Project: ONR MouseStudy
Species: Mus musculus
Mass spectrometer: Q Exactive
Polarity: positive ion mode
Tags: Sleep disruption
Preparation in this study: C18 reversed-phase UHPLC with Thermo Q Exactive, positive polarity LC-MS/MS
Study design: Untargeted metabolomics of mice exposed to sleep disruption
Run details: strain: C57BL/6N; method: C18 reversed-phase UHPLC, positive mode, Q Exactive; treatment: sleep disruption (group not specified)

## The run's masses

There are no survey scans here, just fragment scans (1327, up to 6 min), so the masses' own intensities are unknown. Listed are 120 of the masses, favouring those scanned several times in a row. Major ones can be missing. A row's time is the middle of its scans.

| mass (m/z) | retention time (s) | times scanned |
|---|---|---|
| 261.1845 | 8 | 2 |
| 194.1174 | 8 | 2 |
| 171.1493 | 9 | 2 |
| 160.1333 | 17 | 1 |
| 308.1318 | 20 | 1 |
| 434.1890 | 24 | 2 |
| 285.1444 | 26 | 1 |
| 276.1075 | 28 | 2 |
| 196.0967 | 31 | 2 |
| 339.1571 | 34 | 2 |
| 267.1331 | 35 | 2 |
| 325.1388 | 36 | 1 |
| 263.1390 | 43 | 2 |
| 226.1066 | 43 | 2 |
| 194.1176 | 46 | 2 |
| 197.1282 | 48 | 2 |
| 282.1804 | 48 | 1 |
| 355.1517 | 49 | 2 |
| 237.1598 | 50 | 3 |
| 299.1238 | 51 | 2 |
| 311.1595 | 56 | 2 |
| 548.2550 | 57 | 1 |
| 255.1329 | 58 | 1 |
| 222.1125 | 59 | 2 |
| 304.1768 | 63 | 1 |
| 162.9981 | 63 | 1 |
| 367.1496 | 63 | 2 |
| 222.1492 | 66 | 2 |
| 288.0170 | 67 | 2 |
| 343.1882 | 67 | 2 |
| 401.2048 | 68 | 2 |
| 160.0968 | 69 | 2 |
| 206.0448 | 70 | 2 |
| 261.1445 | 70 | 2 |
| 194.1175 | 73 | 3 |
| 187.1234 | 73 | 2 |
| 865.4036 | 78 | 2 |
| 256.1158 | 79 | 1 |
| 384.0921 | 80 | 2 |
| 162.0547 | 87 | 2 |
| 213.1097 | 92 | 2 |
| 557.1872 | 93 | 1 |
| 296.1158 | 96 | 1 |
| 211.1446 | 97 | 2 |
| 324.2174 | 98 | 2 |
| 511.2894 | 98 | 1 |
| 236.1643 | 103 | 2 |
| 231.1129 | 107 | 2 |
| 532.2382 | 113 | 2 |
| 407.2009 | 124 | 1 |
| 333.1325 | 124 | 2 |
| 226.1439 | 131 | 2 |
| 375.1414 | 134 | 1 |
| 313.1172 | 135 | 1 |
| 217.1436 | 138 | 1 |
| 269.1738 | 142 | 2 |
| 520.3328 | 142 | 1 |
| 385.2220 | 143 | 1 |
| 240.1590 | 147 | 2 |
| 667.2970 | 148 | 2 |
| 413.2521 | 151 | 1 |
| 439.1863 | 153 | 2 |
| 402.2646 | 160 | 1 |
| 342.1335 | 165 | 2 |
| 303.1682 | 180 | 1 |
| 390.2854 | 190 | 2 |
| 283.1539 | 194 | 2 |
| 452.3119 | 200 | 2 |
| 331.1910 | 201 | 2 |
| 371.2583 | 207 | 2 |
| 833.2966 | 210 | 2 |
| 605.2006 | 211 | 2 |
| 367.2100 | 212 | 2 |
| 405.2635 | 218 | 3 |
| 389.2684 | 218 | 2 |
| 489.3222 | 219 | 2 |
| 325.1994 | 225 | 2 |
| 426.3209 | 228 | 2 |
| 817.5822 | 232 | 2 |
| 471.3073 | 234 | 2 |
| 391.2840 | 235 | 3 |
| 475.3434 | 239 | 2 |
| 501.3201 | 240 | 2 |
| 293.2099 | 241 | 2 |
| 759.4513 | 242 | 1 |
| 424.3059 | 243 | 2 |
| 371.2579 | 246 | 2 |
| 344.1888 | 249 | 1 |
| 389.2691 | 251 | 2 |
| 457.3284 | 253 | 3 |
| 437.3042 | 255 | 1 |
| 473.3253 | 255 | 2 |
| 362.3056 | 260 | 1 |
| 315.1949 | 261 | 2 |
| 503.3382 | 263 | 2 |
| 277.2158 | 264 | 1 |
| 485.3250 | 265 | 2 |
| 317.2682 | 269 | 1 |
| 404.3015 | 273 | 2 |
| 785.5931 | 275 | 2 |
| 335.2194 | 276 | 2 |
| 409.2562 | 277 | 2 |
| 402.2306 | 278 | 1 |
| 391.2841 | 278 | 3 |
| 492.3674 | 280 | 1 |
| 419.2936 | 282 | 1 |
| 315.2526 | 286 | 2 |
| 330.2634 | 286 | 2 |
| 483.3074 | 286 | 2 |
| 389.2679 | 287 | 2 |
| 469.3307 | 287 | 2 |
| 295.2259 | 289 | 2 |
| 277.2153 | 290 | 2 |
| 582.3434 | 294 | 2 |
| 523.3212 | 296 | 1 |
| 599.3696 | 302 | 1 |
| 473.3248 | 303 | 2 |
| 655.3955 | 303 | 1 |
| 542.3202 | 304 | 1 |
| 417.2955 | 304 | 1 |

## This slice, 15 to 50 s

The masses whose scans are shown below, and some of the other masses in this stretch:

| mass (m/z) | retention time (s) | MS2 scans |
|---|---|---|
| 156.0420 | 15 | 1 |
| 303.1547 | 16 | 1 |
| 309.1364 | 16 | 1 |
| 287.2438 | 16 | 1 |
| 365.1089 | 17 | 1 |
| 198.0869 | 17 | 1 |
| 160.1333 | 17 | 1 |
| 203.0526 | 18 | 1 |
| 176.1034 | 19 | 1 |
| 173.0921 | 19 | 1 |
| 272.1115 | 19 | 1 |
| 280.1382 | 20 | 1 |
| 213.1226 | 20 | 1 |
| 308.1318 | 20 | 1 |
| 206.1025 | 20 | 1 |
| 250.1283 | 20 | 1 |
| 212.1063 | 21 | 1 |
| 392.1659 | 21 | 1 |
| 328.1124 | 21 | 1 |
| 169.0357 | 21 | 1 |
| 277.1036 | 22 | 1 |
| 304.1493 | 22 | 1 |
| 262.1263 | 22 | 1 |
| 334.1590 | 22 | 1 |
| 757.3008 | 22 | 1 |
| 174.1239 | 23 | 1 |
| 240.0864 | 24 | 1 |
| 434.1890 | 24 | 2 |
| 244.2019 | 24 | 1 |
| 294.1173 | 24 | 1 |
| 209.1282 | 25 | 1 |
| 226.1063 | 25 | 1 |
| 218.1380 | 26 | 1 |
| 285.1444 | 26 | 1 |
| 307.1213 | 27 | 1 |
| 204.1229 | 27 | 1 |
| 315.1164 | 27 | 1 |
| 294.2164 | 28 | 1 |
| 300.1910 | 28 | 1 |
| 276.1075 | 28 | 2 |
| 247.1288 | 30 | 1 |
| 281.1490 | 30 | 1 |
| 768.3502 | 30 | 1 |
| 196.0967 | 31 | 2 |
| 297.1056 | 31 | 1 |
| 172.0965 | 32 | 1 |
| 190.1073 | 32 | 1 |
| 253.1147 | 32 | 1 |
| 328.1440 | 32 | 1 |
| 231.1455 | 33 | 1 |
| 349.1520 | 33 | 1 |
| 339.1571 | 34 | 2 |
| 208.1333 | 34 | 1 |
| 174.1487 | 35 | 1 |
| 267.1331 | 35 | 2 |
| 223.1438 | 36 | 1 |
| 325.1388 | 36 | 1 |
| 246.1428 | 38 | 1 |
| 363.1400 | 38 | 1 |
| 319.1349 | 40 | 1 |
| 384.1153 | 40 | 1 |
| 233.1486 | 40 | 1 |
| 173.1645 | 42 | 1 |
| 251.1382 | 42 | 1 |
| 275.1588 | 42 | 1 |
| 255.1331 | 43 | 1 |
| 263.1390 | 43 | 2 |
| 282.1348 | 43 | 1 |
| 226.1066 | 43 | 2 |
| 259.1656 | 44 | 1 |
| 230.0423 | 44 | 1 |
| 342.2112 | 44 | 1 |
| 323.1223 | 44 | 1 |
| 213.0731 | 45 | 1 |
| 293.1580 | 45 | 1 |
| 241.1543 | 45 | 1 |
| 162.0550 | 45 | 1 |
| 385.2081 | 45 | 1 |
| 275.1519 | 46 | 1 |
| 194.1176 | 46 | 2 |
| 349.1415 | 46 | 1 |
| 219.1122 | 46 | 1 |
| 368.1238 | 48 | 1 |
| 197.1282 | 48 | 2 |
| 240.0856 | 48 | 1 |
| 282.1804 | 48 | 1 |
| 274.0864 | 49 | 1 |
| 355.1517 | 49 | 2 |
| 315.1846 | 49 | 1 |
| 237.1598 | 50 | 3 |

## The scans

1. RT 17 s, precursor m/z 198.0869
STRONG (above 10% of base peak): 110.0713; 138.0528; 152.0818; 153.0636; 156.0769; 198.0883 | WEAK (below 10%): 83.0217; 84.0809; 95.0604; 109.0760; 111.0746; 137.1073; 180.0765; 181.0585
Formula C8H11N3O3, ion [M+H]+. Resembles N-Acetylhistidine (CC(=O)NC(Cc1c[nH]cn1)C(=O)O) but not peak for peak; possibly an isomer. Compound class: Organic acids and derivatives / Carboxylic acids and derivatives.
Peak formulas, by exact mass:
- 198.0883 C8H12N3O3+ precursor
- 180.0765 C8H10N3O2+ (H2O lost)
- 156.0769 C6H10N3O2+ (C2H2O lost)
- 152.0818 C7H10N3O+ (CH2O2 lost)
- 110.0713 C5H8N3+ (C3H4O3 lost)
- 95.0604 C5H7N2+

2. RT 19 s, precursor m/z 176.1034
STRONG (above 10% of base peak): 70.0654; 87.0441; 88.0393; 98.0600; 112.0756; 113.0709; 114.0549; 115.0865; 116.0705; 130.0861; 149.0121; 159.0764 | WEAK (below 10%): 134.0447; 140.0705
[M+H]+ of C6H13N3O3. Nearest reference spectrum Citrulline, NC(=O)NCCCC(N)C(=O)O; the fit is partial, so an isomer is as likely. (Carboxylic acids and derivatives).
Peak formulas, by exact mass:
- 159.0764 C6H11N2O3+ (NH3 lost)
- 116.0705 C5H10NO2+ (CH4N2O lost)
- 115.0865 C5H11N2O+ (CH3NO2 lost)
- 114.0549 C5H8NO2+ (CH6N2O lost)
- 113.0709 C5H9N2O+ (CH5NO2 lost)
- 70.0654 C4H8N+

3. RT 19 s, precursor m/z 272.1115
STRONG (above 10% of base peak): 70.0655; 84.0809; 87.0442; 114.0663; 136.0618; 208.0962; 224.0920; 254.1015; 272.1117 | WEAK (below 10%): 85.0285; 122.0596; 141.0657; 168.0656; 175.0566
Tentative composition C10H19NNaO6+. This ion alone may not settle the call.
Peak formulas, by exact mass:
- 272.1117 C10H19NNaO6+ precursor
- 168.0656 C8H10NO3+
- 122.0596 C7H8NO+
- 87.0442 C4H7O2+
- 85.0285 C4H5O2+
- 84.0809 C5H10N+
- 70.0655 C4H8N+

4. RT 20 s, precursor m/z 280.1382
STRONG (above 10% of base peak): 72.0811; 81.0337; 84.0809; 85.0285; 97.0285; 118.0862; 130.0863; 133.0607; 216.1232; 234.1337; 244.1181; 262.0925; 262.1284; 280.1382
Ion C11H22NO7+, likely [M+H]+ of C11H21NO7; structure open. Likely class: Carboxylic acids and derivatives.
Chance of each structure for C11H21NO7 [M+H]+:
- CC(C)C(NCC(=O)C(O)C(O)C(O)CO)C(=O)O: 14%
- N-(1-Deoxy-1-fructosyl)valine, CC(C)C(NCC1(O)OC(CO)C(O)C1O)C(=O)O: 11%
- N-(1-deoxy-fructopyranos-1-yl)-valine betaine, CC(C)C(NCC1(O)OCC(O)C(O)C1O)C(=O)O: 9%
- not listed: 66%
Peak formulas, by exact mass:
- 280.1382 C11H22NO7+ precursor
- 262.1284 C11H20NO6+ (H2O lost)
- 244.1181 C11H18NO5+ (2 H2O lost)
- 234.1337 C10H20NO5+ (CH2O2 lost)
- 216.1232 C10H18NO4+ (CH2O2 + H2O lost)
- 130.0863 C6H12NO2+
- 118.0862 C5H12NO2+
- 97.0285 C5H5O2+
- 85.0285 C4H5O2+
- 84.0809 C5H10N+
- 81.0337 C5H5O+
- 72.0811 C4H10N+

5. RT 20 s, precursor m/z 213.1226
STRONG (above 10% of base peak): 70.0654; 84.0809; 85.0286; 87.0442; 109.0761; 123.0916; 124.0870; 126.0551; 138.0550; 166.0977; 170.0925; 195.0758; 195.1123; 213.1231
Ion C10H17N2O3+, likely [M+H]+ of C10H16N2O3; structure open.
Chance of each structure for C10H16N2O3 [M+H]+:
- Pro-Pro, O=C(O)C1CCCN1C(=O)C1CCCN1: 50%
- not listed: 50%
Peak formulas, by exact mass:
- 213.1231 C10H17N2O3+ precursor
- 195.1123 C10H15N2O2+ (H2O lost)
- 138.0550 C7H8NO2+ (C3H9NO lost)
- 126.0551 C6H8NO2+ (C4H9NO lost)
- 123.0916 C7H11N2+ (C3H6O3 lost)
- 109.0761 C6H9N2+
- 87.0442 C4H7O2+
- 85.0286 C4H5O2+
- 84.0809 C5H10N+
- 70.0654 C4H8N+

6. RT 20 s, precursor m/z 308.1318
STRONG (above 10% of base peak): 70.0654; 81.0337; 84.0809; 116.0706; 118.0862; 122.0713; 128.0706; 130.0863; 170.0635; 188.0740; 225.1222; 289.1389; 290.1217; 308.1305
Precursor loses H2O to 290.1217. Low-mass fragments fit 118.0862 C5H12NO2+, 116.0706 C5H10NO2+, 84.0809 C5H10N+, 81.0337 C5H5O+, 70.0654 C4H8N+. Candidate ion formulas, none certain: C16H22NO3S+ 0.27. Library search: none.

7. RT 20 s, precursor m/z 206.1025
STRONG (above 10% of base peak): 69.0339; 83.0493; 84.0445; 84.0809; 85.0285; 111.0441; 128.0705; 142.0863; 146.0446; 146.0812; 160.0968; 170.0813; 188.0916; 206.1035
Ion C8H16NO5+, likely [M+H]+ of C8H15NO5; structure open.
Peak formulas, by exact mass:
- 206.1035 C8H16NO5+ precursor
- 188.0916 C8H14NO4+ (H2O lost)
- 170.0813 C8H12NO3+ (2 H2O lost)
- 160.0968 C7H14NO3+ (CH2O2 lost)
- 146.0812 C6H12NO3+ (C2H4O2 lost)
- 146.0446 C5H8NO4+ (C3H8O lost)
- 142.0863 C7H12NO2+ (CH2O2 + H2O lost)
- 128.0705 C6H10NO2+ (C2H6O3 lost)
- 111.0441 C6H7O2+
- 85.0285 C4H5O2+
- 84.0809 C5H10N+
- 84.0445 C4H6NO+
- 83.0493 C5H7O+
- 69.0339 C4H5O+

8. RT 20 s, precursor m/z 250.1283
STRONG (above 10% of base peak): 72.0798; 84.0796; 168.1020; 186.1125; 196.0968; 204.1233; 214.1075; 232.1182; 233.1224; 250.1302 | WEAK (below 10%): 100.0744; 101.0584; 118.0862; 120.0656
Ion C10H20NO6+, likely [M+H]+ of C10H19NO6; structure open. Likely class: Carboxylic acids and derivatives.
Chance of each structure for C10H19NO6 [M+H]+:
- CC(C)C(NCC1(O)OCC(O)C1O)C(=O)O (in silico): 14%
- CC(C)C(NCC(=O)C(O)C(O)CO)C(=O)O: 13%
- O=C(O)CCCCNCC1(O)OCC(O)C1O: 4%
- not listed: 69%
Peak formulas, by exact mass:
- 250.1302 C10H20NO6+ precursor
- 232.1182 C10H18NO5+ (H2O lost)
- 214.1075 C10H16NO4+ (2 H2O lost)
- 204.1233 C9H18NO4+ (CH2O2 lost)
- 196.0968 C10H14NO3+ (3 H2O lost)
- 186.1125 C9H16NO3+ (CH2O2 + H2O lost)
- 168.1020 C9H14NO2+
- 120.0656 C4H10NO3+
- 118.0862 C5H12NO2+
- 72.0798 C4H10N+

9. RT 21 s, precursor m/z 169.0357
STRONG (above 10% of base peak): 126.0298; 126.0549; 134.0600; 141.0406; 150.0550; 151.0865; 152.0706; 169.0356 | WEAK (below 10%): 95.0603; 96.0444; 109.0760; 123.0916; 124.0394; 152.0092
Ion C5H5N4O3+, likely [M+H]+ of C5H4N4O3; structure open.

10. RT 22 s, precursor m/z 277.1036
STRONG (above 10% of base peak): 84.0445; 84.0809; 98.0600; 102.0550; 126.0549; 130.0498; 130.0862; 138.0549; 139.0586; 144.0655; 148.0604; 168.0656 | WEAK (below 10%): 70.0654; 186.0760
Ion C10H17N2O7+, likely [M+H]+ of C10H16N2O7; structure open.
Chance of each structure for C10H16N2O7 [M+H]+:
- .gamma.-Glutamyl-L-glutamic Acid, NC(CCC(=O)NC(CCC(=O)O)C(=O)O)C(=O)O: 10%
- Glu-glu, NC(CCC(=O)O)C(=O)NC(CCC(=O)O)C(=O)O: 3%
- not listed: 87%
Peak formulas, by exact mass:
- 186.0760 C8H12NO4+ (C2H5NO3 lost)
- 168.0656 C8H10NO3+
- 148.0604 C5H10NO4+
- 144.0655 C6H10NO3+
- 138.0549 C7H8NO2+
- 130.0862 C6H12NO2+
- 130.0498 C5H8NO3+
- 126.0549 C6H8NO2+
- 102.0550 C4H8NO2+
- 98.0600 C5H8NO+
- 84.0809 C5H10N+
- 84.0445 C4H6NO+
- 70.0654 C4H8N+

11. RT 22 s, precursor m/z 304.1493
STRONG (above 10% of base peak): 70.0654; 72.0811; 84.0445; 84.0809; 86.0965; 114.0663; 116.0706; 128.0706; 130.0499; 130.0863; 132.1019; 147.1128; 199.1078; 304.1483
Ion C12H22N3O6+, likely [M+H]+ of C12H21N3O6; structure open. Likely class: Carboxylic acids and derivatives.
Peak formulas, by exact mass:
- 304.1483 C12H22N3O6+ precursor
- 199.1078 C9H15N2O3+
- 147.1128 C6H15N2O2+
- 132.1019 C6H14NO2+
- 130.0863 C6H12NO2+
- 130.0499 C5H8NO3+
- 128.0706 C6H10NO2+
- 116.0706 C5H10NO2+
- 114.0663 C4H8N3O+
- 86.0965 C5H12N+
- 84.0809 C5H10N+
- 84.0445 C4H6NO+
- 72.0811 C4H10N+
- 70.0654 C4H8N+

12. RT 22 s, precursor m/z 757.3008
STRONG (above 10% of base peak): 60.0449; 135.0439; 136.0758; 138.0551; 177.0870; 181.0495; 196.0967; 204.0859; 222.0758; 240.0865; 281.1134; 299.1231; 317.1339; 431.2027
Best formula C29H48N4O19 as [M+H]+; not identified further.
Peak formulas, by exact mass:
- 431.2027 C19H31N2O9+
- 299.1231 C13H19N2O6+
- 281.1134 C13H17N2O5+
- 240.0865 C11H14NO5+
- 222.0758 C11H12NO4+
- 204.0859 C8H14NO5+
- 196.0967 C10H14NO3+
- 181.0495 C9H9O4+
- 177.0870 C6H13N2O4+
- 138.0551 C7H8NO2+
- 136.0758 C8H10NO+
- 135.0439 C8H7O2+
- 60.0449 C2H6NO+

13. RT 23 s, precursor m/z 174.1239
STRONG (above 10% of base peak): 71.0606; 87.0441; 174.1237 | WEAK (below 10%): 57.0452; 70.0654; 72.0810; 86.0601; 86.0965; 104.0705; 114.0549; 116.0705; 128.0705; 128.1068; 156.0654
Ion C7H16N3O2+, likely [M+H]+ of C7H15N3O2; structure open. Likely class: Carboxylic acids and derivatives.
Chance of each structure for C7H15N3O2 [M+H]+:
- CN=C(NC)NCCCC(=O)O (in silico): 22%
- not listed: 78%
Peak formulas, by exact mass:
- 174.1237 C7H16N3O2+ precursor
- 128.0705 C6H10NO2+ (CH6N2 lost)
- 116.0705 C5H10NO2+ (C2H6N2 lost)
- 114.0549 C5H8NO2+ (C2H8N2 lost)
- 104.0705 C4H10NO2+ (C3H6N2 lost)
- 87.0441 C4H7O2+ (C3H9N3 lost)
- 86.0965 C5H12N+ (C2H4N2O2 lost)
- 86.0601 C4H8NO+ (C3H8N2O lost)
- 72.0810 C4H10N+
- 71.0606 C3H7N2+
- 70.0654 C4H8N+
- 57.0452 C2H5N2+

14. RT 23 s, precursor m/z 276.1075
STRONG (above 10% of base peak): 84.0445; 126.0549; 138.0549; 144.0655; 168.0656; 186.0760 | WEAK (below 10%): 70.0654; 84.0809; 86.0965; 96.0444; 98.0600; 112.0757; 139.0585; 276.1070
Composition C11H18NO7+; not identified further. Likely class: Organooxygen compounds.
Peak formulas, by exact mass:
- 276.1070 C11H18NO7+ precursor
- 186.0760 C8H12NO4+ (C3H6O3 lost)
- 168.0656 C8H10NO3+
- 144.0655 C6H10NO3+
- 138.0549 C7H8NO2+
- 126.0549 C6H8NO2+
- 98.0600 C5H8NO+
- 96.0444 C5H6NO+
- 84.0809 C5H10N+
- 84.0445 C4H6NO+
- 70.0654 C4H8N+

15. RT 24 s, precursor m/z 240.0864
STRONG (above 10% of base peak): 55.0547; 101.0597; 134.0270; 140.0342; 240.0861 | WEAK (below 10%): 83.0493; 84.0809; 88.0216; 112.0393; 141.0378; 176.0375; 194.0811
Ion C11H14NO5+, likely [M+H]+ of C11H13NO5; structure open. Likely class: Pyridines and derivatives.
Peak formulas, by exact mass:
- 240.0861 C11H14NO5+ precursor
- 194.0811 C10H12NO3+ (CH2O2 lost)
- 140.0342 C6H6NO3+
- 112.0393 C5H6NO2+
- 101.0597 C5H9O2+
- 83.0493 C5H7O+
- 55.0547 C4H7+

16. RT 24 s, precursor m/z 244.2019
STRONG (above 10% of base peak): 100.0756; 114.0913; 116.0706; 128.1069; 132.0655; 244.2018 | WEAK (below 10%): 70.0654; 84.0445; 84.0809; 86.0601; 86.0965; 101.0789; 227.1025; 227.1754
Ion C12H26N3O2+, likely [M+H]+ of C12H25N3O2; structure open. Likely class: Carboxylic acids and derivatives.
Chance of each structure for C12H25N3O2 [M+H]+:
- CCC(=O)NCCCCNCCCNC(C)=O (in silico): 17%
- CCC(=O)NCCCNCCCCNC(C)=O (in silico): 4%
- not listed: 79%
Peak formulas, by exact mass:
- 244.2018 C12H26N3O2+ precursor
- 227.1754 C12H23N2O2+ (NH3 lost)
- 128.1069 C7H14NO+
- 116.0706 C5H10NO2+
- 114.0913 C6H12NO+
- 100.0756 C5H10NO+
- 86.0965 C5H12N+
- 84.0809 C5H10N+
- 84.0445 C4H6NO+
- 70.0654 C4H8N+

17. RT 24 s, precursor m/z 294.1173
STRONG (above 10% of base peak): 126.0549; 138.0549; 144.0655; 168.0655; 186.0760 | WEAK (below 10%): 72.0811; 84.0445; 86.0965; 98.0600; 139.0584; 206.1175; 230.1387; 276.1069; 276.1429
Level 2: N-Acetylmuramic Acid | C11H19NO8 | [M+H]+ | CC(=O)NC1C(O)OC(CO)C(O)C1OC(C)C(=O)O. Belongs to Organooxygen compounds.
Peak formulas, by exact mass:
- 276.1069 C11H18NO7+ (H2O lost)
- 186.0760 C8H12NO4+
- 168.0655 C8H10NO3+
- 144.0655 C6H10NO3+
- 138.0549 C7H8NO2+
- 126.0549 C6H8NO2+
- 98.0600 C5H8NO+
- 84.0445 C4H6NO+

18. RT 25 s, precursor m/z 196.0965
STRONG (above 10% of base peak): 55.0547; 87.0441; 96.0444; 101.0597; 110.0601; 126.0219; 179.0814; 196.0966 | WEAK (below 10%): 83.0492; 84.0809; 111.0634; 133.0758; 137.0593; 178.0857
Composition C10H14NO3+; not identified further.
Peak formulas, by exact mass:
- 196.0966 C10H14NO3+ precursor
- 178.0857 C10H12NO2+ (H2O lost)
- 137.0593 C8H9O2+ (C2H5NO lost)
- 110.0601 C6H8NO+ (C4H6O2 lost)
- 101.0597 C5H9O2+ (C5H5NO lost)
- 96.0444 C5H6NO+
- 87.0441 C4H7O2+
- 84.0809 C5H10N+
- 83.0492 C5H7O+
- 55.0547 C4H7+

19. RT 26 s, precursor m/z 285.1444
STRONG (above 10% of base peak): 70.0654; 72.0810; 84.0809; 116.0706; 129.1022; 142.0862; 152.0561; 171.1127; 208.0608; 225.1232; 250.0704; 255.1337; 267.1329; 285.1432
Ion C13H21N2O5+, likely [M+H]+ of C13H20N2O5; structure open.
Peak formulas, by exact mass:
- 285.1432 C13H21N2O5+ precursor
- 267.1329 C13H19N2O4+ (H2O lost)
- 255.1337 C12H19N2O4+ (CH2O lost)
- 225.1232 C11H17N2O3+ (C2H4O2 lost)
- 208.0608 C10H10NO4+
- 171.1127 C8H15N2O2+
- 152.0561 C4H10NO5+
- 142.0862 C7H12NO2+
- 129.1022 C6H13N2O+
- 116.0706 C5H10NO2+
- 84.0809 C5H10N+
- 72.0810 C4H10N+
- 70.0654 C4H8N+

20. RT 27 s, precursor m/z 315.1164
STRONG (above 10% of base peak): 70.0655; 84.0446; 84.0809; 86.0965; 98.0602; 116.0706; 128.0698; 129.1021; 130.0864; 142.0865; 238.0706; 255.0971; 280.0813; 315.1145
Composition C11H20N2NaO7+; not identified further. This ion alone may not settle the call.
Peak formulas, by exact mass:
- 315.1145 C11H20N2NaO7+ precursor
- 255.0971 C11H15N2O5+
- 238.0706 C11H12NO5+
- 142.0865 C7H12NO2+
- 130.0864 C6H12NO2+
- 129.1021 C6H13N2O+
- 128.0698 C6H10NO2+
- 116.0706 C5H10NO2+
- 98.0602 C5H8NO+
- 86.0965 C5H12N+
- 84.0809 C5H10N+
- 84.0446 C4H6NO+
- 70.0655 C4H8N+

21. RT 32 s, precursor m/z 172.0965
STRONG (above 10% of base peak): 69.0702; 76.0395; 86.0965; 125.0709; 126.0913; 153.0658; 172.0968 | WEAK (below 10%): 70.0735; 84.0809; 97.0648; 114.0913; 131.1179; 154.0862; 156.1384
Composition C8H14NO3+; not identified further. Likely class: Carboxylic acids and derivatives.
Peak formulas, by exact mass:
- 172.0968 C8H14NO3+ precursor
- 126.0913 C7H12NO+ (CH2O2 lost)
- 114.0913 C6H12NO+ (C2H2O2 lost)
- 97.0648 C6H9O+ (C2H5NO2 lost)
- 86.0965 C5H12N+ (C3H2O3 lost)
- 84.0809 C5H10N+ (C3H4O3 lost)
- 76.0395 C2H6NO2+ (C6H8O lost)
- 69.0702 C5H9+

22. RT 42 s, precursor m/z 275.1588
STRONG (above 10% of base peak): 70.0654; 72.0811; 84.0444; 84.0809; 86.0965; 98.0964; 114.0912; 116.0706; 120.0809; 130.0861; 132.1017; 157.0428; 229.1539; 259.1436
Ion C12H23N2O5+, likely [M+H]+ of C12H22N2O5; structure open. Likely class: Carboxylic acids and derivatives.
Peak formulas, by exact mass:
- 229.1539 C11H21N2O3+ (CH2O2 lost)
- 132.1017 C6H14NO2+
- 130.0861 C6H12NO2+
- 120.0809 C8H10N+
- 116.0706 C5H10NO2+
- 114.0912 C6H12NO+
- 98.0964 C6H12N+
- 86.0965 C5H12N+
- 84.0809 C5H10N+
- 84.0444 C4H6NO+
- 72.0811 C4H10N+
- 70.0654 C4H8N+

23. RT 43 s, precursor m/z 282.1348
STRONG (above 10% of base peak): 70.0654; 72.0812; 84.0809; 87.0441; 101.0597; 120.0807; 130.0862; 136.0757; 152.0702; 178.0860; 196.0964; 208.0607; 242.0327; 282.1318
Tentative composition C14H20NO5+. A better scan would help confirm this.
Chance of each structure for C14H19NO5 [M+H]+:
- Sanfetrinem, COC1CCCC2C1=C(C(=O)O)N1C(=O)C(C(C)O)C21: 37%
- COC1CCC2C(=C(C(=O)O)N3C(=O)C(C(C)O)C23)C1: 6%
- not listed: 57%
Peak formulas, by exact mass:
- 282.1318 C14H20NO5+ precursor
- 208.0607 C10H10NO4+ (C4H10O lost)
- 196.0964 C10H14NO3+ (C4H6O2 lost)
- 178.0860 C10H12NO2+
- 152.0702 C8H10NO2+
- 136.0757 C8H10NO+
- 130.0862 C6H12NO2+
- 120.0807 C8H10N+
- 101.0597 C5H9O2+
- 87.0441 C4H7O2+
- 84.0809 C5H10N+
- 72.0812 C4H10N+
- 70.0654 C4H8N+

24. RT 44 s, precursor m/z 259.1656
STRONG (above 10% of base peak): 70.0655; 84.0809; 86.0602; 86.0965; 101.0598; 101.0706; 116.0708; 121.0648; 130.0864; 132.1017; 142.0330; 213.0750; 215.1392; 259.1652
Tentative composition C12H23N2O4+. A better scan would help confirm this.
Peak formulas, by exact mass:
- 259.1652 C12H23N2O4+ precursor
- 215.1392 C10H19N2O3+ (C2H4O lost)
- 132.1017 C6H14NO2+
- 130.0864 C6H12NO2+
- 121.0648 C8H9O+
- 116.0708 C5H10NO2+
- 101.0706 C4H9N2O+
- 101.0598 C5H9O2+
- 86.0965 C5H12N+
- 86.0602 C4H8NO+
- 84.0809 C5H10N+
- 70.0655 C4H8N+

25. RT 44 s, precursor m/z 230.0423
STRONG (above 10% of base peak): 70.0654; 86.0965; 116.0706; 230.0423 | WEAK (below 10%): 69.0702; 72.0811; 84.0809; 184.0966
Composition C10H9NNaO4+; not identified further. This ion alone may not settle the call. Some main peaks are unassigned, so the spectrum may be mixed.

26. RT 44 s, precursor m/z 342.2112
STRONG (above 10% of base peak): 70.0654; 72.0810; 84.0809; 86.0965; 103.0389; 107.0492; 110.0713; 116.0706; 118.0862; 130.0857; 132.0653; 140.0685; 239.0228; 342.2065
Low-mass fragments fit 132.0653 C5H10NO3+, 118.0862 C5H12NO2+, 116.0706 C5H10NO2+, 107.0492 C7H7O+, 103.0389 C4H7O3+, 86.0965 C5H12N+, 84.0809 C5H10N+, 72.0810 C4H10N+, 70.0654 C4H8N+. Candidate ion formulas, none certain: C14H32NO8+ 0.25. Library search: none.

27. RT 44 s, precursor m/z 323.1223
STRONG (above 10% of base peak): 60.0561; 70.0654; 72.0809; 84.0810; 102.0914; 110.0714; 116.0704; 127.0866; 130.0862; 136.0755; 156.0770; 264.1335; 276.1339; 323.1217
Low-mass fragments fit 116.0704 C5H10NO2+, 84.0810 C5H10N+, 72.0809 C4H10N+, 70.0654 C4H8N+. No confident formula. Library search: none.

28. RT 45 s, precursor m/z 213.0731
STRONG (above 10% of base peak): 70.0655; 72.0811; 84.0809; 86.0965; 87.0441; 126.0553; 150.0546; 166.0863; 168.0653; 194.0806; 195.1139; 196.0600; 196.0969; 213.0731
Low-mass fragments fit 87.0441 C4H7O2+. No confident formula. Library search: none.

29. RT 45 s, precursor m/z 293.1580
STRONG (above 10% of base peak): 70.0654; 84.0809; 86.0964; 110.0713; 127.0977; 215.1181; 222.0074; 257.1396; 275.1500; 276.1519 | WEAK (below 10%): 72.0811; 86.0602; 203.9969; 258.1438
Low-mass fragments fit 127.0977 C5H11N4+, 86.0964 C5H12N+, 86.0602 C4H8NO+, 84.0809 C5H10N+, 72.0811 C4H10N+, 70.0654 C4H8N+. No confident formula. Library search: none.

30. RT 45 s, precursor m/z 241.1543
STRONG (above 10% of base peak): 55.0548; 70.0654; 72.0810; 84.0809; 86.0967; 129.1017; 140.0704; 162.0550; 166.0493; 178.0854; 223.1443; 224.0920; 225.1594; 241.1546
Composition C12H21N2O3+; not identified further.
Peak formulas, by exact mass:
- 241.1546 C12H21N2O3+ precursor
- 223.1443 C12H19N2O2+ (H2O lost)
- 178.0854 C10H12NO2+
- 140.0704 C7H10NO2+
- 129.1017 C6H13N2O+
- 86.0967 C5H12N+
- 84.0809 C5H10N+
- 72.0810 C4H10N+
- 70.0654 C4H8N+
- 55.0548 C4H7+

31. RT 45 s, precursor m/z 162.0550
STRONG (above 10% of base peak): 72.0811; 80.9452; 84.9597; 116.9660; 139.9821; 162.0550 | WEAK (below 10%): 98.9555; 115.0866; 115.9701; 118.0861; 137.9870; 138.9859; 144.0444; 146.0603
Tentative composition C9H8NO2+. Possibly formed in the source. Some main peaks are unassigned, so the spectrum may be mixed.

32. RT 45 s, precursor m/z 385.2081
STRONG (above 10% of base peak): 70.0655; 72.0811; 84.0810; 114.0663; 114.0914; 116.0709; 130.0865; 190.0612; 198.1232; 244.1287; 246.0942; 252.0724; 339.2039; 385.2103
Precursor loses CH2O2 to 339.2039. Candidate ion formulas, none certain: C17H29N4O6+ 0.50. Top candidate: [M+H]+ of C17H28N4O6. Assuming C17H29N4O6+: fragment formulas: 339.2039 C16H27N4O4+, 244.1287 C10H18N3O4+, 198.1232 C9H16N3O2+, 190.0612 C9H8N3O2+, 130.0865 C6H12NO2+, 116.0709 C5H10NO2+, 114.0914 C6H12NO+, 114.0663 C4H8N3O+, 84.0810 C5H10N+, 72.0811 C4H10N+, 70.0655 C4H8N+. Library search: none.

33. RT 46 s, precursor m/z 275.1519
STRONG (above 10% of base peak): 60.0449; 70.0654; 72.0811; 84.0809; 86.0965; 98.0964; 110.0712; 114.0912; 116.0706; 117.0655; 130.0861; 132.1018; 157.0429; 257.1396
Low-mass fragments fit 117.0655 C4H9N2O2+, 116.0706 C5H10NO2+, 110.0712 C5H8N3+, 98.0964 C6H12N+, 86.0965 C5H12N+, 84.0809 C5H10N+, 72.0811 C4H10N+, 70.0654 C4H8N+, 60.0449 C2H6NO+. No confident formula. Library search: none.

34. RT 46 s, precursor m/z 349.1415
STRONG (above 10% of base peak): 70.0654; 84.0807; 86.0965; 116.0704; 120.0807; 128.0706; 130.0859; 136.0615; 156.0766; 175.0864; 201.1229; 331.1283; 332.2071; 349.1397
Low-mass fragments fit 156.0766 C6H10N3O2+, 120.0807 C8H10N+, 116.0704 C5H10NO2+, 86.0965 C5H12N+, 84.0807 C5H10N+, 70.0654 C4H8N+. Candidate ion formulas, none certain: C18H17N6O2+ 0.13. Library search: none.

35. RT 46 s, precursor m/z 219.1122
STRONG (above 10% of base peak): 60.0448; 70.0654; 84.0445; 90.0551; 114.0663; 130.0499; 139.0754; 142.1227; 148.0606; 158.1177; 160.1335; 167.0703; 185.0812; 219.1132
Tentative composition C12H15N2O2+.

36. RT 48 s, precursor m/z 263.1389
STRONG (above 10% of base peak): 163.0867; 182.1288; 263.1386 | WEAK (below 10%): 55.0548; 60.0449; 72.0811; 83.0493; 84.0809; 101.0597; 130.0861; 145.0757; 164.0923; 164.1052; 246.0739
Tentative composition C14H19N2O3+. This ion alone may not settle the call.
Peak formulas, by exact mass:
- 263.1386 C14H19N2O3+ precursor
- 163.0867 C9H11N2O+
- 145.0757 C9H9N2+
- 130.0861 C6H12NO2+
- 101.0597 C5H9O2+
- 84.0809 C5H10N+
- 83.0493 C5H7O+
- 72.0811 C4H10N+
- 60.0449 C2H6NO+
- 55.0548 C4H7+

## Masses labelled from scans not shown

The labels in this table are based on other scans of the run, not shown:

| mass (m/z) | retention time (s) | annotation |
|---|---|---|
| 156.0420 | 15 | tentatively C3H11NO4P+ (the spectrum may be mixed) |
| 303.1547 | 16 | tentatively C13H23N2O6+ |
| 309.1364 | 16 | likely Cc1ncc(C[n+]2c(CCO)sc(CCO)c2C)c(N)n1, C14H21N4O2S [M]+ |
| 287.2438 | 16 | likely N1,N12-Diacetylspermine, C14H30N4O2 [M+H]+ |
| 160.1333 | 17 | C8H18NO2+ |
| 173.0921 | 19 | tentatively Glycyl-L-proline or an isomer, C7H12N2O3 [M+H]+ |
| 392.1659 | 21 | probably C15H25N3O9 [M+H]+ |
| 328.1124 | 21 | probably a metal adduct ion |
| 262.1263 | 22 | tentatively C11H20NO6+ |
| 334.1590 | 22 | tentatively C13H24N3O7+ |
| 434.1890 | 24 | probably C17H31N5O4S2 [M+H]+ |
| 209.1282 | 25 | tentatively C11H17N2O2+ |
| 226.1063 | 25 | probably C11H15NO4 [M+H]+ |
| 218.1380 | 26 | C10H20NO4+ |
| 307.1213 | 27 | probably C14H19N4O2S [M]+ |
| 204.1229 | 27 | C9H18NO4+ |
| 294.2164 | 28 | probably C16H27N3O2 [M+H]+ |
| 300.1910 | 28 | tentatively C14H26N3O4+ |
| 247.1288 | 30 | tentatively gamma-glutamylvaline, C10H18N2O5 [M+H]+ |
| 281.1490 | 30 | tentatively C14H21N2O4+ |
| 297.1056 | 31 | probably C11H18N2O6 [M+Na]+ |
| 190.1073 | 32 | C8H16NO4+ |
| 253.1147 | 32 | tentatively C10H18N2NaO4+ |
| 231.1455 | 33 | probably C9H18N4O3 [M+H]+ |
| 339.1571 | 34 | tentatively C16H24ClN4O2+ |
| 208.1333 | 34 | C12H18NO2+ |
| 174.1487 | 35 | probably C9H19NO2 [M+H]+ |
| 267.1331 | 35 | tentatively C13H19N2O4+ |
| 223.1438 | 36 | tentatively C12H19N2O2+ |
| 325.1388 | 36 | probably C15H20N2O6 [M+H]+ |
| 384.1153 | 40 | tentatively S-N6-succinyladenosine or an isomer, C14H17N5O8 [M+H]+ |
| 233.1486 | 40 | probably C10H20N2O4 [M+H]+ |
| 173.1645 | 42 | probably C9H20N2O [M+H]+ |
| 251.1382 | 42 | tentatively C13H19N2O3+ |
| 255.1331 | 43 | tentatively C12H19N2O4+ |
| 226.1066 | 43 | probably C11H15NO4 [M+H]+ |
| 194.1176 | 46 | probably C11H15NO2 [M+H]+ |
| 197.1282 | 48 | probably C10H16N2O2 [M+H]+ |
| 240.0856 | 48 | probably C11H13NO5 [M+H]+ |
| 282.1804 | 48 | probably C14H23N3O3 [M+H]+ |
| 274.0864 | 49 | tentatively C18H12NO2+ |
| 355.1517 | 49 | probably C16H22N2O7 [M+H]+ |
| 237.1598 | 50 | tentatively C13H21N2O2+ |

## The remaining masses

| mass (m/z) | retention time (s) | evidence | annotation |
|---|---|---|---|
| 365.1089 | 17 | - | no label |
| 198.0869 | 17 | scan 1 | tentatively N-Acetylhistidine or an isomer, C8H11N3O3 [M+H]+ |
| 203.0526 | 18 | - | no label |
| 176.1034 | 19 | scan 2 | tentatively Citrulline or an isomer, C6H13N3O3 [M+H]+ |
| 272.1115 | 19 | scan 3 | tentatively C10H19NNaO6+ |
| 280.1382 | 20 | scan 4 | probably C11H21NO7 [M+H]+ |
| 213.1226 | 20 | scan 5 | probably C10H16N2O3 [M+H]+ |
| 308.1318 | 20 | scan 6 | no label |
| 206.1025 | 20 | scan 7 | probably C8H15NO5 [M+H]+ |
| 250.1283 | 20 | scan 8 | probably C10H19NO6 [M+H]+ |
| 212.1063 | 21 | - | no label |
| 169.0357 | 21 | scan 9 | probably C5H4N4O3 [M+H]+ |
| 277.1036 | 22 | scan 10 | probably C10H16N2O7 [M+H]+ |
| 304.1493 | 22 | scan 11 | probably C12H21N3O6 [M+H]+ |
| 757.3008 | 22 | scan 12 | probably C29H48N4O19 [M+H]+ |
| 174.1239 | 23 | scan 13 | probably C7H15N3O2 [M+H]+ |
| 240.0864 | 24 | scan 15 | probably C11H13NO5 [M+H]+ |
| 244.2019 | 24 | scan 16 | probably C12H25N3O2 [M+H]+ |
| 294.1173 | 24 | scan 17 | putatively N-Acetylmuramic Acid, C11H19NO8 [M+H]+ |
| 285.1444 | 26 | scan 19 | probably C13H20N2O5 [M+H]+ |
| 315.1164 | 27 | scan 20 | probably C11H20N2NaO7+ |
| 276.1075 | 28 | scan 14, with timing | probably [M+H-H2O]+ of the molecule that gives 294.1173 (putatively N-Acetylmuramic Acid) |
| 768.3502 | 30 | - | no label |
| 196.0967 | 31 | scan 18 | C10H14NO3+ |
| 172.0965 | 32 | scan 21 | C8H14NO3+ |
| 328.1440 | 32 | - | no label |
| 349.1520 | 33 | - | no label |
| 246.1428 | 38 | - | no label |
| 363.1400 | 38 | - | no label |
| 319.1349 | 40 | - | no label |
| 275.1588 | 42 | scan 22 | probably C12H22N2O5 [M+H]+ |
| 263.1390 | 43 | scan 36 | tentatively C14H19N2O3+ |
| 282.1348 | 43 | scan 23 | tentatively C14H20NO5+ |
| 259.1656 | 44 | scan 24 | tentatively C12H23N2O4+ |
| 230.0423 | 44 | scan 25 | probably C10H9NNaO4+ (the spectrum may be mixed) |
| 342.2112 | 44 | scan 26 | no label |
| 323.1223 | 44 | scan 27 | no label |
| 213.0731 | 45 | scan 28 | no label |
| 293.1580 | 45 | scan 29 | no label |
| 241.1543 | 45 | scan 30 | C12H21N2O3+ |
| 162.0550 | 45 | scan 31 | tentatively C9H8NO2+ (the spectrum may be mixed) |
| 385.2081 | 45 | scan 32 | no label |
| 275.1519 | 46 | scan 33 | no label |
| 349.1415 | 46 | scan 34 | no label |
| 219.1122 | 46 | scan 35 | tentatively C12H15N2O2+ |
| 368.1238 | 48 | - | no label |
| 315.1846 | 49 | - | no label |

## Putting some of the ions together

- At 24 s, 2 masses probably come from one molecule, putatively N-Acetylmuramic Acid (C11H19NO8): 294.1173 [M+H]+ and 276.1075 [M+H-H2O]+.